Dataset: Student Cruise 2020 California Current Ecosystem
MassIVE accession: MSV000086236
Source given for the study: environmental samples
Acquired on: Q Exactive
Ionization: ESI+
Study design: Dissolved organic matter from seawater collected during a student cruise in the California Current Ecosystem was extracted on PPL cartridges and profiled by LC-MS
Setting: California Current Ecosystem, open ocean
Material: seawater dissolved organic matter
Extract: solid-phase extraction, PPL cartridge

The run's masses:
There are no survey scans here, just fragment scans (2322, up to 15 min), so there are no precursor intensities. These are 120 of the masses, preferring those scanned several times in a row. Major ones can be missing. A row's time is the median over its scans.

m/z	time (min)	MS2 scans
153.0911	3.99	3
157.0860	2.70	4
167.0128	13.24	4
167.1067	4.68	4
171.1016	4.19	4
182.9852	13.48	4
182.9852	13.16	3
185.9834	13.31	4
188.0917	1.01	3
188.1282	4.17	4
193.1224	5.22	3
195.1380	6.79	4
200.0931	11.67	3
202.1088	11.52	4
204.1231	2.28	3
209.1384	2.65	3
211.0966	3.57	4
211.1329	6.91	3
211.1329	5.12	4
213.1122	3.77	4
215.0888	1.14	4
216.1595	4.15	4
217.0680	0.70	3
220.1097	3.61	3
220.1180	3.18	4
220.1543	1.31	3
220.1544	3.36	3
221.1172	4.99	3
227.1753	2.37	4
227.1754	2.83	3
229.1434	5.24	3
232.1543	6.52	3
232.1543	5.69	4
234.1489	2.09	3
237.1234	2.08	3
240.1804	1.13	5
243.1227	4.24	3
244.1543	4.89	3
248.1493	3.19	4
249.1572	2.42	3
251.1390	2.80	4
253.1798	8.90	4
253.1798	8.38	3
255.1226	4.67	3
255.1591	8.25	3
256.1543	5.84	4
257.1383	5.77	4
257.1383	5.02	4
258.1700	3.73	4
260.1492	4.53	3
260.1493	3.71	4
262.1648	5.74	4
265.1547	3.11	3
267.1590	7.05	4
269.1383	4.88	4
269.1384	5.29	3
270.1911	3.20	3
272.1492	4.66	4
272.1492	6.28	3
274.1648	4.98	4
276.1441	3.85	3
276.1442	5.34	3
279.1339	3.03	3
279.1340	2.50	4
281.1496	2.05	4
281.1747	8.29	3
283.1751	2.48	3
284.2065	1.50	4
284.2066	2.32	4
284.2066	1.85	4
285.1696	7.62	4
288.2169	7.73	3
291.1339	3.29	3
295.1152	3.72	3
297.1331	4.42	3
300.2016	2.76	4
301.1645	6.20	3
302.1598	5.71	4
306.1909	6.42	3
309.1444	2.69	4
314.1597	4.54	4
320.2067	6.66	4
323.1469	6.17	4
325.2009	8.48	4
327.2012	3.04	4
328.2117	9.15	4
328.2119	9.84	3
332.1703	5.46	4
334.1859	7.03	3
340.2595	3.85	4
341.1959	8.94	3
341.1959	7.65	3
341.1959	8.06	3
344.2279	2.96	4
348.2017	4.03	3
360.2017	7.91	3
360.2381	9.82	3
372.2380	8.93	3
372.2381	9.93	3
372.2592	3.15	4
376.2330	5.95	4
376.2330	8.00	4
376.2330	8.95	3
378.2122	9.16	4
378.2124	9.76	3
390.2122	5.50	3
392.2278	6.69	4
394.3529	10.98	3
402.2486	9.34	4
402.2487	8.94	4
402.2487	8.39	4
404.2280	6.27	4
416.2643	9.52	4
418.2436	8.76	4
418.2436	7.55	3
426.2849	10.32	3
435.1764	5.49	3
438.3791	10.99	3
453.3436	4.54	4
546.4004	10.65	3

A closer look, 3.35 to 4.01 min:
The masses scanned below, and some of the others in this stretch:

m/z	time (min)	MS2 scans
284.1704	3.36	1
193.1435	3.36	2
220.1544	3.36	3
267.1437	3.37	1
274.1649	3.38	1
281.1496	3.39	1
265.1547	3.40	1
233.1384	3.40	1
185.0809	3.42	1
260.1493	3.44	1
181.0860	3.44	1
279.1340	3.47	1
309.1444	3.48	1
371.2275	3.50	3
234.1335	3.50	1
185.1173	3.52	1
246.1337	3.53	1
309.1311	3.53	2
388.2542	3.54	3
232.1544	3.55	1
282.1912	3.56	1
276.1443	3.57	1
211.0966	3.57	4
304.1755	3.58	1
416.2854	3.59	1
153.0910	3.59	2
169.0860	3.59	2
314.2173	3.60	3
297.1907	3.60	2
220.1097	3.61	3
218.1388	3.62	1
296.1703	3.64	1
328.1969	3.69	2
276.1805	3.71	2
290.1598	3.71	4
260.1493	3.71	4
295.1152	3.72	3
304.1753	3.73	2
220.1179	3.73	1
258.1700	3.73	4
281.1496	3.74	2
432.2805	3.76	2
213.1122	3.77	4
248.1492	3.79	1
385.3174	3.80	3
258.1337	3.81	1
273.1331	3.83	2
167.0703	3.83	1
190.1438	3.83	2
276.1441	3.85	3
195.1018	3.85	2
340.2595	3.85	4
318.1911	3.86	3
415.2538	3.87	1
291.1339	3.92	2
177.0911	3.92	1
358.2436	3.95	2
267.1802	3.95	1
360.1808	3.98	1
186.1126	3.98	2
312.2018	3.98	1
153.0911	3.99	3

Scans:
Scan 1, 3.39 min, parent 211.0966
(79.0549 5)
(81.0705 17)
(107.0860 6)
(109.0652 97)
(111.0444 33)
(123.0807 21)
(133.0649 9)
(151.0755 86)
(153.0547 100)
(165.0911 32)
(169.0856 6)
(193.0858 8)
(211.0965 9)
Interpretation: Composition C11H15O4+; not identified further.
Peak assignments:
- m/z 79.0549 C6H7+
- m/z 81.0705 C6H9+
- m/z 107.0860 C8H11+
- m/z 109.0652 C7H9O+
- m/z 111.0444 C6H7O2+
- m/z 133.0649 C9H9O+ (C2H6O3 lost)
- m/z 151.0755 C9H11O2+ (C2H4O2 lost)
- m/z 153.0547 C8H9O3+ (C3H6O lost)
- m/z 165.0911 C10H13O2+ (CH2O2 lost)
- m/z 169.0856 C9H13O3+ (C2H2O lost)
- m/z 193.0858 C11H13O3+ (H2O lost)
- m/z 211.0965 C11H15O4+ precursor

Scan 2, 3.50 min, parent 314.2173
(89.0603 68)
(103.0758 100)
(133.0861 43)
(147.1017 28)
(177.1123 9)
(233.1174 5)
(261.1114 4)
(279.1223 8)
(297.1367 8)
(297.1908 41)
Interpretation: C13H32NO7+; most likely C13H28O7 as [M+NH4]+. No structure assigned.
Chance of each structure for C13H28O7 [M+NH4]+:
- hexaethylene glycol monomethyl ether, COCCOCCOCCOCCOCCOCCO, p=0.46
- something else, p=0.54
Peak assignments:
- m/z 89.0603 C4H9O2+
- m/z 103.0758 C5H11O2+
- m/z 133.0861 C6H13O3+
- m/z 147.1017 C7H15O3+

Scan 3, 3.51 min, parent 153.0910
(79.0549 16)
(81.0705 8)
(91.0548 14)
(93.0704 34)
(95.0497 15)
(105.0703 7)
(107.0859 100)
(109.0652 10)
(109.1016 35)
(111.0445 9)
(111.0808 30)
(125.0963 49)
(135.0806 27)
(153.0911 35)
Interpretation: Composition C9H13O2+; not identified further.
Peak assignments:
- m/z 79.0549 C6H7+ (C3H6O2 lost)
- m/z 81.0705 C6H9+ (C3H4O2 lost)
- m/z 91.0548 C7H7+ (C2H6O2 lost)
- m/z 93.0704 C7H9+ (C2H4O2 lost)
- m/z 95.0497 C6H7O+ (C3H6O lost)
- m/z 105.0703 C8H9+ (CH4O2 lost)
- m/z 107.0859 C8H11+ (CH2O2 lost)
- m/z 109.0652 C7H9O+ (C2H4O lost)
- m/z 109.1016 C8H13+ (CO2 lost)
- m/z 111.0445 C6H7O2+ (C3H6 lost)
- m/z 111.0808 C7H11O+ (C2H2O lost)
- m/z 125.0963 C8H13O+ (CO lost)
- m/z 135.0806 C9H11O+ (H2O lost)
- m/z 153.0911 C9H13O2+ precursor

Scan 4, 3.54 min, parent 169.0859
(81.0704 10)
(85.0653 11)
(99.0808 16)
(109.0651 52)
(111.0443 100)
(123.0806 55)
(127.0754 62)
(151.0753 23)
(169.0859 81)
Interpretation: Composition C9H13O3+; not identified further.
Peak assignments:
- m/z 81.0704 C6H9+ (C3H4O3 lost)
- m/z 85.0653 C5H9O+ (C4H4O2 lost)
- m/z 99.0808 C6H11O+ (C3H2O2 lost)
- m/z 109.0651 C7H9O+ (C2H4O2 lost)
- m/z 111.0443 C6H7O2+ (C3H6O lost)
- m/z 127.0754 C7H11O2+ (C2H2O lost)
- m/z 151.0753 C9H11O2+ (H2O lost)
- m/z 169.0859 C9H13O3+ precursor

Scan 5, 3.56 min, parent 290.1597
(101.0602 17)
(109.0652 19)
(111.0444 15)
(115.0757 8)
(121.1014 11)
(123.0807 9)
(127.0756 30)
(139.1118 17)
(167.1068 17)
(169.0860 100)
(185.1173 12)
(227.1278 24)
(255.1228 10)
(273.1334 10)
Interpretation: C13H24NO6+; most likely C13H20O6 as [M+NH4]+. No structure assigned.
Chance of each structure for C13H20O6 [M+NH4]+:
- 6,8-dioxotridecanedioic acid, O=C(O)CCCCC(=O)CC(=O)CCCCC(=O)O, p=0.05
- CCC1CC(=O)OC(C)CC(=O)OC(C)CC(=O)O1, p=0.03
- CC(C)(CC(=O)CC(=O)CC(C)(C)C(=O)O)C(=O)O (in silico), p=0.03
- something else, p=0.89
Peak assignments:
- m/z 101.0602 C5H9O2+
- m/z 109.0652 C7H9O+
- m/z 111.0444 C6H7O2+
- m/z 115.0757 C6H11O2+
- m/z 127.0756 C7H11O2+
- m/z 139.1118 C9H15O+
- m/z 167.1068 C10H15O2+
- m/z 169.0860 C9H13O3+
- m/z 185.1173 C10H17O3+
- m/z 227.1278 C12H19O4+ (CH5NO2 lost)
- m/z 255.1228 C13H19O5+ (H2O + NH3 lost)
- m/z 273.1334 C13H21O6+ (NH3 lost)

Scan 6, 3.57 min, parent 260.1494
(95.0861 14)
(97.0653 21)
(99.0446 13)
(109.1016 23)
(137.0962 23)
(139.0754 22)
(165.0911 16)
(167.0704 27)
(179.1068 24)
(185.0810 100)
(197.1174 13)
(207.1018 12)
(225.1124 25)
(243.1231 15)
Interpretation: Composition C12H22NO5+; not identified further.
Peak assignments:
- m/z 95.0861 C7H11+
- m/z 97.0653 C6H9O+
- m/z 99.0446 C5H7O2+
- m/z 109.1016 C8H13+
- m/z 139.0754 C8H11O2+
- m/z 165.0911 C10H13O2+
- m/z 167.0704 C9H11O3+
- m/z 179.1068 C11H15O2+
- m/z 185.0810 C9H13O4+ (C3H9NO lost)
- m/z 197.1174 C11H17O3+ (CH5NO2 lost)
- m/z 207.1018 C12H15O3+ (2 H2O + NH3 lost)
- m/z 225.1124 C12H17O4+ (H2O + NH3 lost)
- m/z 243.1231 C12H19O5+ (NH3 lost)

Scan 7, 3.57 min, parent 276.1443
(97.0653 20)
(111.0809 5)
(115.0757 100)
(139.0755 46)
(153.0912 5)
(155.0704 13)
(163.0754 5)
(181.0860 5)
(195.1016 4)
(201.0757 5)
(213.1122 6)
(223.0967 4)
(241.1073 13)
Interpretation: Composition C12H22NO6+; not identified further.
Peak assignments:
- m/z 97.0653 C6H9O+
- m/z 111.0809 C7H11O+
- m/z 115.0757 C6H11O2+
- m/z 139.0755 C8H11O2+
- m/z 153.0912 C9H13O2+
- m/z 155.0704 C8H11O3+
- m/z 163.0754 C10H11O2+
- m/z 181.0860 C10H13O3+
- m/z 195.1016 C11H15O3+
- m/z 201.0757 C9H13O5+ (C3H9NO lost)
- m/z 213.1122 C11H17O4+ (CH5NO2 lost)
- m/z 223.0967 C12H15O4+ (2 H2O + NH3 lost)
- m/z 241.1073 C12H17O5+ (H2O + NH3 lost)

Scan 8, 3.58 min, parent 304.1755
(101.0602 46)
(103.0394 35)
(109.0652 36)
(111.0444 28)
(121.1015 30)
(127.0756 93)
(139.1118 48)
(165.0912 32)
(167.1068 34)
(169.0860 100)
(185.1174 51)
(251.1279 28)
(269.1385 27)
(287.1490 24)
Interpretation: Composition C14H26NO6+; not identified further.
Peak assignments:
- m/z 101.0602 C5H9O2+
- m/z 103.0394 C4H7O3+
- m/z 109.0652 C7H9O+
- m/z 111.0444 C6H7O2+
- m/z 127.0756 C7H11O2+
- m/z 139.1118 C9H15O+
- m/z 165.0912 C10H13O2+
- m/z 167.1068 C10H15O2+
- m/z 169.0860 C9H13O3+
- m/z 185.1174 C10H17O3+
- m/z 251.1279 C14H19O4+ (2 H2O + NH3 lost)
- m/z 269.1385 C14H21O5+ (H2O + NH3 lost)
- m/z 287.1490 C14H23O6+ (NH3 lost)

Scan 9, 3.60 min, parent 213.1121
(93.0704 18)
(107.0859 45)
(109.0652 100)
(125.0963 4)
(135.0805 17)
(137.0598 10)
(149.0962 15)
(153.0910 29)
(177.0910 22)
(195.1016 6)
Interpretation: C11H17O4+; most likely C11H16O4 as [M+H]+. No structure assigned.
Peak assignments:
- m/z 93.0704 C7H9+
- m/z 107.0859 C8H11+
- m/z 109.0652 C7H9O+
- m/z 125.0963 C8H13O+ (C3H4O3 lost)
- m/z 135.0805 C9H11O+ (C2H6O3 lost)
- m/z 137.0598 C8H9O2+ (C3H8O2 lost)
- m/z 149.0962 C10H13O+ (CH2O2 + H2O lost)
- m/z 153.0910 C9H13O2+ (C2H4O2 lost)
- m/z 177.0910 C11H13O2+ (2 H2O lost)
- m/z 195.1016 C11H15O3+ (H2O lost)

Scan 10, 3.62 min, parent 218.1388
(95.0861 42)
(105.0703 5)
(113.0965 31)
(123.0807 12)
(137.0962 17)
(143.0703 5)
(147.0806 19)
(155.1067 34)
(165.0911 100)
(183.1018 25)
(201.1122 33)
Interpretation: C10H20NO4+; most likely C10H16O4 as [M+NH4]+. No structure assigned.
Peak assignments:
- m/z 95.0861 C7H11+
- m/z 105.0703 C8H9+
- m/z 113.0965 C7H13O+
- m/z 143.0703 C7H11O3+ (C3H9NO lost)
- m/z 147.0806 C10H11O+
- m/z 155.1067 C9H15O2+ (CH5NO2 lost)
- m/z 165.0911 C10H13O2+ (2 H2O + NH3 lost)
- m/z 183.1018 C10H15O3+ (H2O + NH3 lost)
- m/z 201.1122 C10H17O4+ (NH3 lost)

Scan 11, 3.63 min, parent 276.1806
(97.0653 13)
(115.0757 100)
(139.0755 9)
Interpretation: Ion formula probably C13H26NO5+.
Peak assignments:
- m/z 97.0653 C6H9O+
- m/z 115.0757 C6H11O2+
- m/z 139.0755 C8H11O2+

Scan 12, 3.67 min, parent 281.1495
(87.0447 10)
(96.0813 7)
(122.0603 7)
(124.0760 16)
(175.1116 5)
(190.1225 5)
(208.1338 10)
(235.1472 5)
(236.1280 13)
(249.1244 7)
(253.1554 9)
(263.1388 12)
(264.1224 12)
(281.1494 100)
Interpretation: Composition C14H21N2O4+; not identified further.
Peak assignments:
- m/z 87.0447 C4H7O2+
- m/z 96.0813 C6H10N+
- m/z 122.0603 C7H8NO+
- m/z 124.0760 C7H10NO+
- m/z 175.1116 C12H15O+
- m/z 190.1225 C12H16NO+ (C2H5NO3 lost)
- m/z 208.1338 C12H18NO2+ (C2H3NO2 lost)
- m/z 236.1280 C13H18NO3+ (CH3NO lost)
- m/z 249.1244 C13H17N2O3+ (CH4O lost)
- m/z 253.1554 C13H21N2O3+ (CO lost)
- m/z 281.1494 C14H21N2O4+ precursor

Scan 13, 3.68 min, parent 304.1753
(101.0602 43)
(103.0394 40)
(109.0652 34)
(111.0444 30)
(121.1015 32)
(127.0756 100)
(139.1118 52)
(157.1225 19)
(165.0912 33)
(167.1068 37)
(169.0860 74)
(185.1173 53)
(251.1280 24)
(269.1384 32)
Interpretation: C14H26NO6+; most likely C14H22O6 as [M+NH4]+. No structure assigned.
Peak assignments:
- m/z 101.0602 C5H9O2+
- m/z 103.0394 C4H7O3+
- m/z 109.0652 C7H9O+
- m/z 111.0444 C6H7O2+
- m/z 127.0756 C7H11O2+
- m/z 139.1118 C9H15O+
- m/z 157.1225 C9H17O2+
- m/z 165.0912 C10H13O2+
- m/z 167.1068 C10H15O2+
- m/z 169.0860 C9H13O3+
- m/z 185.1173 C10H17O3+
- m/z 251.1280 C14H19O4+ (2 H2O + NH3 lost)
- m/z 269.1384 C14H21O5+ (H2O + NH3 lost)

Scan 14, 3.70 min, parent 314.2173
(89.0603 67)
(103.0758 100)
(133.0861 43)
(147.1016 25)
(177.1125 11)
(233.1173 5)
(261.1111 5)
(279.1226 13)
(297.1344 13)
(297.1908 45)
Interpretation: C13H32NO7+; most likely C13H28O7 as [M+NH4]+. No structure assigned.
Chance of each structure for C13H28O7 [M+NH4]+:
- hexaethylene glycol monomethyl ether, COCCOCCOCCOCCOCCOCCO, p=0.46
- something else, p=0.54
Peak assignments:
- m/z 89.0603 C4H9O2+
- m/z 103.0758 C5H11O2+
- m/z 133.0861 C6H13O3+
- m/z 147.1016 C7H15O3+

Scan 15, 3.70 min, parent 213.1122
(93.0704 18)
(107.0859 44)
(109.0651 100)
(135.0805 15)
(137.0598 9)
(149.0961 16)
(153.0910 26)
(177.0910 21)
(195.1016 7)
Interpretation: C11H17O4+; most likely C11H16O4 as [M+H]+. No structure assigned.
Peak assignments:
- m/z 93.0704 C7H9+
- m/z 107.0859 C8H11+
- m/z 109.0651 C7H9O+
- m/z 135.0805 C9H11O+ (C2H6O3 lost)
- m/z 137.0598 C8H9O2+ (C3H8O2 lost)
- m/z 149.0961 C10H13O+ (CH2O2 + H2O lost)
- m/z 153.0910 C9H13O2+ (C2H4O2 lost)
- m/z 177.0910 C11H13O2+ (2 H2O lost)
- m/z 195.1016 C11H15O3+ (H2O lost)

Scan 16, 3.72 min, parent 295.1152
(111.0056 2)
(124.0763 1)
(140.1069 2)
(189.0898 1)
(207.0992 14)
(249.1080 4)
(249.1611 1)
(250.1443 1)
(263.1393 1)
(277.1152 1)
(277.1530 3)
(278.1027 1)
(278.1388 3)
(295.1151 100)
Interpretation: C13H20NaO6+; most likely C13H20O6 as [M+Na]+. No structure assigned.
Peak assignments:
- m/z 111.0056 C3H4NaO3+
- m/z 189.0898 C10H14NaO2+
- m/z 207.0992 C10H16NaO3+ (C3H4O3 lost)
- m/z 295.1151 C13H20NaO6+ precursor

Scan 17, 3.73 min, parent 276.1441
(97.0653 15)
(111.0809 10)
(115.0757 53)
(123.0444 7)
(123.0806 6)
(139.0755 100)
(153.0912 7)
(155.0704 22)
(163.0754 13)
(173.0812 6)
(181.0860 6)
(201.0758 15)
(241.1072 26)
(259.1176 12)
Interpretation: Composition C12H22NO6+; not identified further.
Peak assignments:
- m/z 97.0653 C6H9O+
- m/z 111.0809 C7H11O+
- m/z 115.0757 C6H11O2+
- m/z 123.0444 C7H7O2+
- m/z 139.0755 C8H11O2+
- m/z 153.0912 C9H13O2+
- m/z 155.0704 C8H11O3+
- m/z 163.0754 C10H11O2+
- m/z 173.0812 C8H13O4+
- m/z 181.0860 C10H13O3+
- m/z 201.0758 C9H13O5+ (C3H9NO lost)
- m/z 241.1072 C12H17O5+ (H2O + NH3 lost)
- m/z 259.1176 C12H19O6+ (NH3 lost)

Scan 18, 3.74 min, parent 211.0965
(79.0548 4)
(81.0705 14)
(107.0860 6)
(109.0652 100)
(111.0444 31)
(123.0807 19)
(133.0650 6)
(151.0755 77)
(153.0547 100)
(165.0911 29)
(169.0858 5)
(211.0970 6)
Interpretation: Composition C11H15O4+; not identified further.
Peak assignments:
- m/z 79.0548 C6H7+
- m/z 81.0705 C6H9+
- m/z 107.0860 C8H11+
- m/z 109.0652 C7H9O+
- m/z 111.0444 C6H7O2+
- m/z 133.0650 C9H9O+ (C2H6O3 lost)
- m/z 151.0755 C9H11O2+ (C2H4O2 lost)
- m/z 153.0547 C8H9O3+ (C3H6O lost)
- m/z 165.0911 C10H13O2+ (CH2O2 lost)
- m/z 169.0858 C9H13O3+ (C2H2O lost)
- m/z 211.0970 C11H15O4+ precursor

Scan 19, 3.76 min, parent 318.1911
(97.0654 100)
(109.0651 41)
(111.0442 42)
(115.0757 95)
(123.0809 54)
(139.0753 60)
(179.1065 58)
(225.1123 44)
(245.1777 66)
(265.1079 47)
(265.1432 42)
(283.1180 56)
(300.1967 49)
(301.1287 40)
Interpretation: Ion formula probably C15H28NO6+.
Peak assignments:
- m/z 97.0654 C6H9O+
- m/z 109.0651 C7H9O+
- m/z 111.0442 C6H7O2+
- m/z 115.0757 C6H11O2+
- m/z 139.0753 C8H11O2+
- m/z 225.1123 C12H17O4+

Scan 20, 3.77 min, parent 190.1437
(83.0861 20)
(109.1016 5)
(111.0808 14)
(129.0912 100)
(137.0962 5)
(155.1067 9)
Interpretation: Composition C9H20NO3+; not identified further.
Peak assignments:
- m/z 83.0861 C6H11+
- m/z 109.1016 C8H13+
- m/z 111.0808 C7H11O+
- m/z 129.0912 C7H13O2+ (C2H7NO lost)
- m/z 155.1067 C9H15O2+ (H2O + NH3 lost)

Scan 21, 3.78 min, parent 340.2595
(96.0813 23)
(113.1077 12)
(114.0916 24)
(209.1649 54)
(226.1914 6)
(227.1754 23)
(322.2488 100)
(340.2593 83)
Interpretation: Composition C18H34N3O3+; not identified further.
Peak assignments:
- m/z 96.0813 C6H10N+
- m/z 113.1077 C6H13N2+
- m/z 114.0916 C6H12NO+
- m/z 209.1649 C12H21N2O+
- m/z 226.1914 C12H24N3O+
- m/z 227.1754 C12H23N2O2+
- m/z 340.2593 C18H34N3O3+ precursor

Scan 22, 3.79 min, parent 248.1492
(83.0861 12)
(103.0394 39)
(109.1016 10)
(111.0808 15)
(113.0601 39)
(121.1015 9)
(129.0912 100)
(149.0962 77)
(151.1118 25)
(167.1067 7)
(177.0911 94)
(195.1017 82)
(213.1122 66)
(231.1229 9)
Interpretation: C11H22NO5+; most likely C11H18O5 as [M+NH4]+. No structure assigned.
Peak assignments:
- m/z 83.0861 C6H11+
- m/z 103.0394 C4H7O3+
- m/z 109.1016 C8H13+
- m/z 111.0808 C7H11O+
- m/z 113.0601 C6H9O2+
- m/z 129.0912 C7H13O2+
- m/z 149.0962 C10H13O+
- m/z 151.1118 C10H15O+
- m/z 167.1067 C10H15O2+
- m/z 177.0911 C11H13O2+
- m/z 195.1017 C11H15O3+ (2 H2O + NH3 lost)
- m/z 213.1122 C11H17O4+ (H2O + NH3 lost)
- m/z 231.1229 C11H19O5+ (NH3 lost)

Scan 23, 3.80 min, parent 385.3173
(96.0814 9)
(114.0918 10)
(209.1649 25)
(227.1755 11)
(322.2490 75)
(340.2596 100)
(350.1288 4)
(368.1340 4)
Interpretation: Mass differences fit C2H7N to 340.2596. Low-mass fragments fit 114.0918 C6H12NO+, 96.0814 C6H10N+. No formula scored well. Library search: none.

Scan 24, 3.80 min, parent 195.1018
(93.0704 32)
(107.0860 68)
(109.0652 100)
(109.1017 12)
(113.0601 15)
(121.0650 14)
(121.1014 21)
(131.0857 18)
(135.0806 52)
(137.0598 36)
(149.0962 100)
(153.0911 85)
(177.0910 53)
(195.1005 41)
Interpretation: This mass peaks at the same time as that of scan 9, and the two masses fit one molecule, C11H16O4, as [M+H]+ there and [M+H-H2O]+ here. So this ion is probably C11H15O3+.
Peak assignments:
- m/z 93.0704 C7H9+
- m/z 107.0860 C8H11+ (C3H4O3 lost)
- m/z 109.0652 C7H9O+ (C4H6O2 lost)
- m/z 109.1017 C8H13+ (C3H2O3 lost)
- m/z 113.0601 C6H9O2+ (C5H6O lost)
- m/z 121.0650 C8H9O+ (C3H6O2 lost)
- m/z 131.0857 C10H11+ (CH2O2 + H2O lost)
- m/z 135.0806 C9H11O+ (C2H4O2 lost)
- m/z 137.0598 C8H9O2+ (C3H6O lost)
- m/z 149.0962 C10H13O+ (CH2O2 lost)
- m/z 153.0911 C9H13O2+ (C2H2O lost)
- m/z 177.0910 C11H13O2+ (H2O lost)
- m/z 195.1005 C11H15O3+ precursor

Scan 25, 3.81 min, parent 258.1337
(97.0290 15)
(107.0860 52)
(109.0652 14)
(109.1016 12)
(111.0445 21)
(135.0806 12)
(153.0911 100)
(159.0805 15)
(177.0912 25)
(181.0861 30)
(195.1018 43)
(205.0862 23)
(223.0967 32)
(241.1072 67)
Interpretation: Composition C12H20NO5+; not identified further.
Peak assignments:
- m/z 97.0290 C5H5O2+
- m/z 107.0860 C8H11+
- m/z 109.0652 C7H9O+
- m/z 109.1016 C8H13+
- m/z 111.0445 C6H7O2+
- m/z 135.0806 C9H11O+
- m/z 153.0911 C9H13O2+
- m/z 159.0805 C11H11O+
- m/z 177.0912 C11H13O2+
- m/z 181.0861 C10H13O3+ (C2H7NO2 lost)
- m/z 195.1018 C11H15O3+ (CH5NO2 lost)
- m/z 205.0862 C12H13O3+ (2 H2O + NH3 lost)
- m/z 223.0967 C12H15O4+ (H2O + NH3 lost)
- m/z 241.1072 C12H17O5+ (NH3 lost)

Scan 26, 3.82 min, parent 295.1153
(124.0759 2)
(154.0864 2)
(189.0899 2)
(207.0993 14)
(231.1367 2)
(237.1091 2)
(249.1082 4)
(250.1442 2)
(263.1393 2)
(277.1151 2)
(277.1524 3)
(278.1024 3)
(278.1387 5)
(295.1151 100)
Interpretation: C13H20NaO6+; most likely C13H20O6 as [M+Na]+. No structure assigned.

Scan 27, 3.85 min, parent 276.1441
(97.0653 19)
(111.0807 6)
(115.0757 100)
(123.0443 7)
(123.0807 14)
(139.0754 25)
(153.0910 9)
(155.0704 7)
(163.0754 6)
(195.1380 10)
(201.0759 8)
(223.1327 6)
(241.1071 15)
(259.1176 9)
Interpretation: C12H22NO6+; most likely C12H18O6 as [M+NH4]+. No structure assigned.
Peak assignments:
- m/z 97.0653 C6H9O+
- m/z 111.0807 C7H11O+
- m/z 115.0757 C6H11O2+
- m/z 123.0443 C7H7O2+
- m/z 139.0754 C8H11O2+
- m/z 153.0910 C9H13O2+
- m/z 155.0704 C8H11O3+
- m/z 163.0754 C10H11O2+
- m/z 201.0759 C9H13O5+ (C3H9NO lost)
- m/z 241.1071 C12H17O5+ (H2O + NH3 lost)
- m/z 259.1176 C12H19O6+ (NH3 lost)

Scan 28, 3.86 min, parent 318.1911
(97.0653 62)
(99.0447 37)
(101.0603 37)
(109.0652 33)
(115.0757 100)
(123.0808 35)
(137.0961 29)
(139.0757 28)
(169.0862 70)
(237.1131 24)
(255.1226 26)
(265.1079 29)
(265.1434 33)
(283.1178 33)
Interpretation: C15H28NO6+; most likely C15H24O6 as [M+NH4]+. No structure assigned.
Peak assignments:
- m/z 97.0653 C6H9O+
- m/z 99.0447 C5H7O2+
- m/z 101.0603 C5H9O2+
- m/z 109.0652 C7H9O+
- m/z 115.0757 C6H11O2+
- m/z 139.0757 C8H11O2+
- m/z 169.0862 C9H13O3+
- m/z 237.1131 C13H17O4+

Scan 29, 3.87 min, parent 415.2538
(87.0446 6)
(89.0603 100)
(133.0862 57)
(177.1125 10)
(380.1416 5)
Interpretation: C18H38O10, seen as [M+H]+; assigned to Nonaethylene glycol, OCCOCCOCCOCCOCCOCCOCCOCCOCCO.
Chance of each structure for C18H38O10 [M+H]+:
- Nonaethylene glycol, OCCOCCOCCOCCOCCOCCOCCOCCOCCO, p=0.90
- something else, p=0.10
Peak assignments:
- m/z 87.0446 C4H7O2+
- m/z 89.0603 C4H9O2+ from *CCOCCO
- m/z 133.0862 C6H13O3+ from *CCOCCOCCO
- m/z 177.1125 C8H17O4+ from *CCOCCOCCOCCO

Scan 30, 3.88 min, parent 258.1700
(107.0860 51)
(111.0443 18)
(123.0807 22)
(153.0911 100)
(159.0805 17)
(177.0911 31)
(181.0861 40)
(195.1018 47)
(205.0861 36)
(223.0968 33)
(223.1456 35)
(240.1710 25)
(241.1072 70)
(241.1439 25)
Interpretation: C13H24NO4+; most likely C13H20O4 as [M+NH4]+. No structure assigned.
Peak assignments:
- m/z 107.0860 C8H11+
- m/z 111.0443 C6H7O2+
- m/z 153.0911 C9H13O2+
- m/z 159.0805 C11H11O+
- m/z 177.0911 C11H13O2+
- m/z 181.0861 C10H13O3+
- m/z 195.1018 C11H15O3+
- m/z 241.1439 C13H21O4+ (NH3 lost)

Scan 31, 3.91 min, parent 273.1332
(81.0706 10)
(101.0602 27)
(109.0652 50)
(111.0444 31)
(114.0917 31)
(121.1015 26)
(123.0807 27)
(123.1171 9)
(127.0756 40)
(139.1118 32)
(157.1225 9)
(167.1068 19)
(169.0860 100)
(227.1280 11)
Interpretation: C13H21O6+; most likely C13H20O6 as [M+H]+. No structure assigned.
Peak assignments:
- m/z 81.0706 C6H9+
- m/z 101.0602 C5H9O2+
- m/z 109.0652 C7H9O+
- m/z 111.0444 C6H7O2+
- m/z 123.1171 C9H15+
- m/z 127.0756 C7H11O2+
- m/z 139.1118 C9H15O+
- m/z 157.1225 C9H17O2+
- m/z 167.1068 C10H15O2+
- m/z 169.0860 C9H13O3+
- m/z 227.1280 C12H19O4+ (CH2O2 lost)

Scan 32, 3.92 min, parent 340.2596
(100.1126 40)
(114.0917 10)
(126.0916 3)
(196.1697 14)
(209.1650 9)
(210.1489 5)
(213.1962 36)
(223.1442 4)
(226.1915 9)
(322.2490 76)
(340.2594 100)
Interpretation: C18H34N3O3+; most likely C18H33N3O3 as [M+H]+. No structure assigned.
Chance of each structure for C18H33N3O3 [M+H]+:
- O=C1CCCCCNC(=O)CCCCC(=O)NCCCCCCN1 (in silico), p=0.17
- O=C1CCCCCNC(=O)CCCCCNC(=O)CCCCCN1, p=0.12
- something else, p=0.71
Peak assignments:
- m/z 100.1126 C6H14N+
- m/z 114.0917 C6H12NO+
- m/z 126.0916 C7H12NO+
- m/z 196.1697 C12H22NO+
- m/z 209.1650 C12H21N2O+
- m/z 210.1489 C12H20NO2+
- m/z 213.1962 C12H25N2O+
- m/z 223.1442 C12H19N2O2+
- m/z 226.1915 C12H24N3O+
- m/z 340.2594 C18H34N3O3+ precursor

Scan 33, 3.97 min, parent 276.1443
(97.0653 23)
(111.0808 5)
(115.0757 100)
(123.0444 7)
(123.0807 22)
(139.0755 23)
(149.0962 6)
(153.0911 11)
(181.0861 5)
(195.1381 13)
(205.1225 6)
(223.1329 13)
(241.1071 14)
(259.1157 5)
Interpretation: C12H22NO6+; most likely C12H18O6 as [M+NH4]+. No structure assigned.
Peak assignments:
- m/z 97.0653 C6H9O+
- m/z 111.0808 C7H11O+
- m/z 115.0757 C6H11O2+
- m/z 123.0444 C7H7O2+
- m/z 139.0755 C8H11O2+
- m/z 149.0962 C10H13O+
- m/z 153.0911 C9H13O2+
- m/z 181.0861 C10H13O3+
- m/z 241.1071 C12H17O5+ (H2O + NH3 lost)

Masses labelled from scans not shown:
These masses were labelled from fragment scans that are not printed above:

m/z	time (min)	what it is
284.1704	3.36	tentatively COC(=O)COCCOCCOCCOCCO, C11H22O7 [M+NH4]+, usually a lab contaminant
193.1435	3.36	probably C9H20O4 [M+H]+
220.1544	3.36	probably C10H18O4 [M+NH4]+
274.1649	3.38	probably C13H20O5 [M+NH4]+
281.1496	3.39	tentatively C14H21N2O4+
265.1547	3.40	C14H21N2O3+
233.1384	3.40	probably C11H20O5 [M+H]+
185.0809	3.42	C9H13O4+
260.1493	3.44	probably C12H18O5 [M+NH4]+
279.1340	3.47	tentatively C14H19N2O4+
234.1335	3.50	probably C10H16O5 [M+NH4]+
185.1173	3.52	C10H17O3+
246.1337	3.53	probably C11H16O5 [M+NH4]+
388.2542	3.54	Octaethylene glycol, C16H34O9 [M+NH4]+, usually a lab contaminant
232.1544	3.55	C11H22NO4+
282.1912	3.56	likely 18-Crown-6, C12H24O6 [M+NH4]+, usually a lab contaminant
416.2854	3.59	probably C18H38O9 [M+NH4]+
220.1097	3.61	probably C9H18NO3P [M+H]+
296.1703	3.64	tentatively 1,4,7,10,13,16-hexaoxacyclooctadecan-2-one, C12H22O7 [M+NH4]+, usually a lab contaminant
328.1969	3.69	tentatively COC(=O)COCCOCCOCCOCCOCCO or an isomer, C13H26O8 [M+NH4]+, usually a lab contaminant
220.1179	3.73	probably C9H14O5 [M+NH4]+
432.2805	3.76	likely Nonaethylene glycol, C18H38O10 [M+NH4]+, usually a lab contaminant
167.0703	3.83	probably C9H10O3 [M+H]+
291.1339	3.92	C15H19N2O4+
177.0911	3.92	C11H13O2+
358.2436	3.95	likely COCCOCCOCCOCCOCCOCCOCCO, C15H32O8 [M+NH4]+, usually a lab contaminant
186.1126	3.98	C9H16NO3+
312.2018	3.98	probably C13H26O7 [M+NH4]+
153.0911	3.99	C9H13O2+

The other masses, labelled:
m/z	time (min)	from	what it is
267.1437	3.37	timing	probably [M+H]+ of the molecule that gives 284.1704 (tentatively COC(=O)COCCOCCOCCOCCO), usually a lab contaminant
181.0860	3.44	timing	probably [M+H-2H2O]+ of the molecule that gives 234.1335 (C10H16O5)
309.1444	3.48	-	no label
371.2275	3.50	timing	probably [M+H]+ of the molecule that gives 388.2542 (Octaethylene glycol), usually a lab contaminant
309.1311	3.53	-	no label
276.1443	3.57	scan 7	C12H22NO6+
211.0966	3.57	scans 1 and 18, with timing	probably [M+H-H2O]+ of the molecule that gives 246.1337 (C11H16O5)
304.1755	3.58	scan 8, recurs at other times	C14H26NO6+ (perhaps background, or a peak's tail)
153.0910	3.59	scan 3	C9H13O2+
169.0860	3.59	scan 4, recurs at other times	C9H13O3+ (perhaps background, or a peak's tail)
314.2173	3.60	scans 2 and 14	probably C13H28O7 [M+NH4]+, in a PEG-type series, so probably a contaminant
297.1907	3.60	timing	probably [M+H]+ of the molecule that gives 314.2173 (C13H28O7), in a PEG-type series, so probably a contaminant
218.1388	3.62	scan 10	probably C10H16O4 [M+NH4]+
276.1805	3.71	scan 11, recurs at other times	tentatively C13H26NO5+ (perhaps background, or a peak's tail)
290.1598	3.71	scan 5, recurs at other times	probably C13H20O6 [M+NH4]+ (perhaps background, or a peak's tail)
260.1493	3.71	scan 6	C12H22NO5+
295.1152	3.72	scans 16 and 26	probably C13H20O6 [M+Na]+
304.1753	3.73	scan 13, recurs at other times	probably C14H22O6 [M+NH4]+ (perhaps background, or a peak's tail)
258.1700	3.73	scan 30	probably C13H20O4 [M+NH4]+
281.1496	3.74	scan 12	C14H21N2O4+
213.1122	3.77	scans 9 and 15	probably C11H16O4 [M+H]+
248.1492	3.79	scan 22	probably C11H18O5 [M+NH4]+
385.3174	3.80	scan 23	no label
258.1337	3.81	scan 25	C12H20NO5+
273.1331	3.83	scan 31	probably C13H20O6 [M+H]+
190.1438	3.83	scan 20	C9H20NO3+
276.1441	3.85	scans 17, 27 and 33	probably C12H18O6 [M+NH4]+
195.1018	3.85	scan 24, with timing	probably [M+H-H2O]+ of the molecule that gives 213.1122 (C11H16O4)
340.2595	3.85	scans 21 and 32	probably C18H33N3O3 [M+H]+
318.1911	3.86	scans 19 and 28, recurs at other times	probably C15H24O6 [M+NH4]+ (perhaps background, or a peak's tail)
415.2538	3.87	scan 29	Nonaethylene glycol, C18H38O10 [M+H]+, usually a lab contaminant
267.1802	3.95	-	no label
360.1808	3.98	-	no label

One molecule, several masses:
- At 3.36 min, 2 masses probably come from one molecule, tentatively COC(=O)COCCOCCOCCOCCO (C11H22O7), usually a lab contaminant: 284.1704 [M+NH4]+ and 267.1437 [M+H]+.
- At 3.50 min, 2 masses probably come from one molecule, C10H16O5: 234.1335 [M+NH4]+ and 181.0860 [M+H-2H2O]+.
- At 3.53 min, 2 masses probably come from one molecule, C11H16O5: 246.1337 [M+NH4]+ and 211.0966 [M+H-H2O]+.
- At 3.54 min, 2 masses probably come from one molecule, Octaethylene glycol (C16H34O9), usually a lab contaminant: 388.2542 [M+NH4]+ and 371.2275 [M+H]+.
- At 3.60 min, 2 masses probably come from one molecule, C13H28O7, in a PEG-type series, so probably a contaminant: 314.2173 [M+NH4]+ and 297.1907 [M+H]+.
- At 3.77 min, 2 masses probably come from one molecule, C11H16O4: 213.1122 [M+H]+ and 195.1018 [M+H-H2O]+.